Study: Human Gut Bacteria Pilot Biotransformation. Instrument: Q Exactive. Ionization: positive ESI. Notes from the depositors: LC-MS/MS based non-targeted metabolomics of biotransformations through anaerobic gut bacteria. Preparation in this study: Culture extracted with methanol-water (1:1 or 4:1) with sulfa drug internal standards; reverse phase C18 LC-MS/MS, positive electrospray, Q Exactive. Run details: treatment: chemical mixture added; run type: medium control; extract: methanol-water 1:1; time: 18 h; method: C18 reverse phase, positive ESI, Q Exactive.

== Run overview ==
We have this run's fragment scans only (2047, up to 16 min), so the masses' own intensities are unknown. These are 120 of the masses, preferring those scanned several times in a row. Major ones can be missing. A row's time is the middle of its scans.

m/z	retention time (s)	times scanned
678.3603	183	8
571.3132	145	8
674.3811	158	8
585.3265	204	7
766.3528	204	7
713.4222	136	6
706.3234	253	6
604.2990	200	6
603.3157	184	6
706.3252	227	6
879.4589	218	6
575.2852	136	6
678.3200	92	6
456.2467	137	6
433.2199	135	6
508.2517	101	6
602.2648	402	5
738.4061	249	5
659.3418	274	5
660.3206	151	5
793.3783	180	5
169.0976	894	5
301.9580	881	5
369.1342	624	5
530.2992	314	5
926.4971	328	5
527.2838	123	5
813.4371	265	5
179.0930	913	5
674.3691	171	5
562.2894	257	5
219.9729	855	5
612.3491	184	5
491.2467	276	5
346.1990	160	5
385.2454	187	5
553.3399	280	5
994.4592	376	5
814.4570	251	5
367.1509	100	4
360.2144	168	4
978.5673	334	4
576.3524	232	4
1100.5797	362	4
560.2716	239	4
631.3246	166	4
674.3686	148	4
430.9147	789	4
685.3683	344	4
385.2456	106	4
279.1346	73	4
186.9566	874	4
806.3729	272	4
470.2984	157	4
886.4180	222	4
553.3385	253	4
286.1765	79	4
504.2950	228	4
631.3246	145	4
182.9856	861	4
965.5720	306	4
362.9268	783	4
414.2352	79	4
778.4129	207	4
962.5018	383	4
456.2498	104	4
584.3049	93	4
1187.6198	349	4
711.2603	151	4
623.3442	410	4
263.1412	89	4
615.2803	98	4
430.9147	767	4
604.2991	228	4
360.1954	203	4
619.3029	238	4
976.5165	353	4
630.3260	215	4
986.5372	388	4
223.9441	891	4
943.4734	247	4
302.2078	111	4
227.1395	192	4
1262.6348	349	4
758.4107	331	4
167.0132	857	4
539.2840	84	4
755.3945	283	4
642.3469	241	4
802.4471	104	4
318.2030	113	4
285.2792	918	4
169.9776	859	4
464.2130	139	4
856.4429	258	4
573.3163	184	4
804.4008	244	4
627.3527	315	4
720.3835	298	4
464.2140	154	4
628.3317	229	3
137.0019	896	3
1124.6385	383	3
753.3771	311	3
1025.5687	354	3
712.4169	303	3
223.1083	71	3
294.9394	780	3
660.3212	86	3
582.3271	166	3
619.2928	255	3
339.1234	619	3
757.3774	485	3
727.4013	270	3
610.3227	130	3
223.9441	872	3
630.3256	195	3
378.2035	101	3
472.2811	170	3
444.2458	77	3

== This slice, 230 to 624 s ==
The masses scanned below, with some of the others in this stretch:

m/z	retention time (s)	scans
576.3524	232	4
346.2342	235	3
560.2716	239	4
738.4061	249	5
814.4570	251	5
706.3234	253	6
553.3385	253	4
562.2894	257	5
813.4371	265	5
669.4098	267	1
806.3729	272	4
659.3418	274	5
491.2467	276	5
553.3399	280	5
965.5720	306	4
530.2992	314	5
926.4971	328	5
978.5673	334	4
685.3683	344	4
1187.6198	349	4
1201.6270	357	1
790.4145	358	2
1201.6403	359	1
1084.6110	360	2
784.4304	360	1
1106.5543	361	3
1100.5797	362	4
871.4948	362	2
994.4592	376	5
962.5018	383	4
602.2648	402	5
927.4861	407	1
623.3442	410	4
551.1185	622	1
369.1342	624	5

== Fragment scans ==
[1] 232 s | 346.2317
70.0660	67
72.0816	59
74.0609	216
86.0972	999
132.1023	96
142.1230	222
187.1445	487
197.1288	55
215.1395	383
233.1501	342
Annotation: By mass alone: 142.1230 C8H16NO+, 132.1023 C6H14NO2+, 86.0972 C5H12N+, 74.0609 C3H8NO+, 72.0816 C4H10N+, 70.0660 C4H8N+. Possible markers: 86.0972 (leucine or isoleucine immonium).

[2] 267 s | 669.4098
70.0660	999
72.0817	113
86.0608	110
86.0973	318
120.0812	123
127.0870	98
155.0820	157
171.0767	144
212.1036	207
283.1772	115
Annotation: By mass alone: 171.0767 C7H11N2O3+, 155.0820 C7H11N2O2+, 127.0870 C6H11N2O+, 120.0812 C8H10N+, 86.0973 C5H12N+, 86.0608 C4H8NO+, 72.0817 C4H10N+, 70.0660 C4H8N+. Possible markers: 86.0973 (leucine or isoleucine immonium), 70.0660 (proline immonium).

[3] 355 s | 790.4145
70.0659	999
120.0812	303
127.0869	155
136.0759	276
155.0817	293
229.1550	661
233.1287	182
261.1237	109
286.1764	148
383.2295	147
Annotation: Tentatively CCC(C)C(NC(=O)C1CCCN1C(=O)CNC(=O)C1CCCN1C(=O)C(Cc1ccccc1)NC(=O)C1CCCN1C(=O)C(N)Cc1ccc(O)cc1)C(=O)O or a related isomer (C41H55N7O9, [M+H]+).
Annotated peaks: 70.0659: C4H8N+; 120.0812: C8H10N+; 127.0869: C6H11N2O+; 136.0759: C8H10NO+; 155.0817: C7H11N2O2+; 229.1550: C11H21N2O3+; 233.1287: C13H17N2O2+; 261.1237: C14H17N2O3+; 286.1764: C13H24N3O4+

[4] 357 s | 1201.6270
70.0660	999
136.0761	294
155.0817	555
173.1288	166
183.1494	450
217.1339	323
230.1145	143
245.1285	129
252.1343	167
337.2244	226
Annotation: Tentatively CCC(C)C(NC(=O)C1CCCN1C(=O)CNC(=O)C1CCCN1C(=O)C(Cc1ccccc1)NC(=O)C1CCCN1C(=O)C(N)Cc1ccc(O)cc1)C(=O)N1CCCC1C(=O)NC(CC(N)=O)C(=O)NC(CO)C(=O)NC(CC(C)C)C(=O)O or a related isomer (C59H84N12O15, [M+H]+).
Annotated peaks: 70.0660: C4H8N+; 136.0761: C8H10NO+; 155.0817: C7H11N2O2+; 173.1288: C8H17N2O2+; 183.1494: C10H19N2O+; 217.1339: C13H17N2O+; 230.1145: C9H16N3O4+; 245.1285: C14H17N2O2+; 252.1343: C12H18N3O3+

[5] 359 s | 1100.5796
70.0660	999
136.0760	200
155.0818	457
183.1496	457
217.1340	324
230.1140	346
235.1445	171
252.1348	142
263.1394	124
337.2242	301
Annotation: Tentatively CCC(C)C(NC(=O)C1CCCN1C(=O)CNC(=O)C1CCCN1C(=O)C(Cc1ccccc1)NC(=O)C1CCCN1C(=O)C(Cc1ccc(O)cc1)NC(=O)C(N)C(C)C)C(=O)N1CCCC1C(=O)NC(CC(N)=O)C(=O)O or a related isomer (C55H77N11O13, [M+H]+). Likely class: Carboxylic acids and derivatives.
Annotated peaks: 70.0660: C4H8N+; 136.0760: C8H10NO+; 155.0818: C7H11N2O2+; 183.1496: C10H19N2O+; 217.1340: C13H17N2O+; 230.1140: C9H16N3O4+; 235.1445: C13H19N2O2+; 252.1348: C12H18N3O3+; 263.1394: C14H19N2O3+

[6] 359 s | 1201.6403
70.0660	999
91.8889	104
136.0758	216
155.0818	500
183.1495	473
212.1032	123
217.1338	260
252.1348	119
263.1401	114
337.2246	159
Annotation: By mass alone: 155.0818 C7H11N2O2+, 70.0660 C4H8N+. Possible markers: 70.0660 (proline immonium).

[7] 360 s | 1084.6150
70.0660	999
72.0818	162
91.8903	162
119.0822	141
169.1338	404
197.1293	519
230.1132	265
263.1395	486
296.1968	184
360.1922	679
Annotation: By mass alone: 119.0822 C4H11N2O2+, 70.0660 C4H8N+. Possible markers: 70.0660 (proline immonium).

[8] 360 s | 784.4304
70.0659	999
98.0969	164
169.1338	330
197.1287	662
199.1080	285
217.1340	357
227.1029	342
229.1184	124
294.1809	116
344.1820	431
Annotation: Best ion formula, uncertain: C39H58N7O10+.
Annotated peaks: 70.0659: C4H8N+; 98.0969: C6H12N+; 169.1338: C9H17N2O+; 197.1287: C10H17N2O2+; 199.1080: C9H15N2O3+; 217.1340: C13H17N2O+; 227.1029: C10H15N2O4+; 229.1184: C10H17N2O4+; 344.1820: C15H26N3O6+

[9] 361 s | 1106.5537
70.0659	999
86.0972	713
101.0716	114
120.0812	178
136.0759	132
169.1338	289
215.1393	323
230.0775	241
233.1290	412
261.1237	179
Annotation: Best ion formula, uncertain: C53H76N11O15+. A better scan would help confirm this.
Annotated peaks: 70.0659: C4H8N+; 86.0972: C5H12N+; 101.0716: C4H9N2O+; 120.0812: C8H10N+; 136.0759: C8H10NO+; 169.1338: C9H17N2O+; 215.1393: C10H19N2O3+; 230.0775: C8H12N3O5+; 233.1290: C13H17N2O2+; 261.1237: C14H17N2O3+

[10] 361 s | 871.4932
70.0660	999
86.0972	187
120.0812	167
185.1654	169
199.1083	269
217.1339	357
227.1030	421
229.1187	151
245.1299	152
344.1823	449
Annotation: Best ion formula, uncertain: C43H67N8O11+.
Annotated peaks: 70.0660: C4H8N+; 86.0972: C5H12N+; 120.0812: C8H10N+; 185.1654: C10H21N2O+; 199.1083: C9H15N2O3+; 217.1339: C13H17N2O+; 227.1030: C10H15N2O4+; 229.1187: C10H17N2O4+; 245.1299: C14H17N2O2+; 344.1823: C15H26N3O6+

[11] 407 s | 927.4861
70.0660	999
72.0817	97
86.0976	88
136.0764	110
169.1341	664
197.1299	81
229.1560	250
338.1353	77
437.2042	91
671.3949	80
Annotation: By mass alone: 169.1341 C9H17N2O+, 136.0764 C8H10NO+, 70.0660 C4H8N+. Possible markers: 70.0660 (proline immonium).

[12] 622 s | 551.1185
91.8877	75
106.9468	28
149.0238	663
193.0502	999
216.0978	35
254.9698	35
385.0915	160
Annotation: Likely O=C(O)c1ccc(C(=O)OCCOC(=O)c2ccc(C(=O)OCCOC(=O)c3ccc(C(=O)O)cc3)cc2)cc1 (C28H22O12, [M+H]+).
Ranked candidates for C28H22O12 [M+H]+: O=C(O)c1ccc(C(=O)OCCOC(=O)c2ccc(C(=O)OCCOC(=O)c3ccc(C(=O)O)cc3)cc2)cc1: 0.74; not listed: 0.26
Annotated peaks: 149.0238: C8H5O3+; 193.0502: C10H9O4+; 385.0915: C20H17O8+

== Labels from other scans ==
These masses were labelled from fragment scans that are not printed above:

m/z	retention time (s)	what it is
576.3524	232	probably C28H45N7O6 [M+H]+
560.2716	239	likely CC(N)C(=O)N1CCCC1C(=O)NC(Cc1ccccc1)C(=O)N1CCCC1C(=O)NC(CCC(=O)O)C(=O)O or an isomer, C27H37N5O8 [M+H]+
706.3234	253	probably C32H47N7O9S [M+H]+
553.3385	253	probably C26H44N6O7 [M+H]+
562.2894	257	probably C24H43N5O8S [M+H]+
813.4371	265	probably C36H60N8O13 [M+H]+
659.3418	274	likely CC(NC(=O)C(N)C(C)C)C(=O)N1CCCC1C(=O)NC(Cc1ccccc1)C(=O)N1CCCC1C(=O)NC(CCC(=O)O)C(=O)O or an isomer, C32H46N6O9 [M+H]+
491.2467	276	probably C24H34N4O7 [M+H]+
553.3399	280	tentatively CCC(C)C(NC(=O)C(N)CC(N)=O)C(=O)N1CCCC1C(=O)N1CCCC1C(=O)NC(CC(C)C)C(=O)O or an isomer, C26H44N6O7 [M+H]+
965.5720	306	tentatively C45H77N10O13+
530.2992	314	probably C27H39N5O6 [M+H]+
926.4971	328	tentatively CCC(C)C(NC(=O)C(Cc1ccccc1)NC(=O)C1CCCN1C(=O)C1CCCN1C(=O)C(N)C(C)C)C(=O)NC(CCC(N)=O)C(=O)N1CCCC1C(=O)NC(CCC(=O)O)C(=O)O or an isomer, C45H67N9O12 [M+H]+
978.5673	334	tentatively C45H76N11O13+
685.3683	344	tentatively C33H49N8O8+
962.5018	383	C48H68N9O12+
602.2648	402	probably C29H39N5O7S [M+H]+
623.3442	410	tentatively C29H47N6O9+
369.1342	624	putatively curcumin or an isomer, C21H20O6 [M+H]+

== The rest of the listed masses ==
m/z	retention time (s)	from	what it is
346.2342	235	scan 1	unlabelled
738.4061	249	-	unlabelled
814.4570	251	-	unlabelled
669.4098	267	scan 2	unlabelled
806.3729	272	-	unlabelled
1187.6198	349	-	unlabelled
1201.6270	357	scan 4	tentatively CCC(C)C(NC(=O)C1CCCN1C(=O)CNC(=O)C1CCCN1C(=O)C(Cc1ccccc1)NC(=O)C1CCCN1C(=O)C(N)Cc1ccc(O)cc1)C(=O)N1CCCC1C(=O)NC(CC(N)=O)C(=O)NC(CO)C(=O)NC(CC(C)C)C(=O)O or an isomer, C59H84N12O15 [M+H]+
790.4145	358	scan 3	tentatively CCC(C)C(NC(=O)C1CCCN1C(=O)CNC(=O)C1CCCN1C(=O)C(Cc1ccccc1)NC(=O)C1CCCN1C(=O)C(N)Cc1ccc(O)cc1)C(=O)O or an isomer, C41H55N7O9 [M+H]+
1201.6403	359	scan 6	unlabelled
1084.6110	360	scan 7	unlabelled
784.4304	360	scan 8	tentatively C39H58N7O10+
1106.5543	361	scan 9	tentatively C53H76N11O15+
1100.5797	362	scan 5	tentatively CCC(C)C(NC(=O)C1CCCN1C(=O)CNC(=O)C1CCCN1C(=O)C(Cc1ccccc1)NC(=O)C1CCCN1C(=O)C(Cc1ccc(O)cc1)NC(=O)C(N)C(C)C)C(=O)N1CCCC1C(=O)NC(CC(N)=O)C(=O)O or an isomer, C55H77N11O13 [M+H]+
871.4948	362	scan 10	tentatively C43H67N8O11+
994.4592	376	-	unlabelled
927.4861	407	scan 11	unlabelled
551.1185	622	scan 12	likely O=C(O)c1ccc(C(=O)OCCOC(=O)c2ccc(C(=O)OCCOC(=O)c3ccc(C(=O)O)cc3)cc2)cc1, C28H22O12 [M+H]+, usually a lab contaminant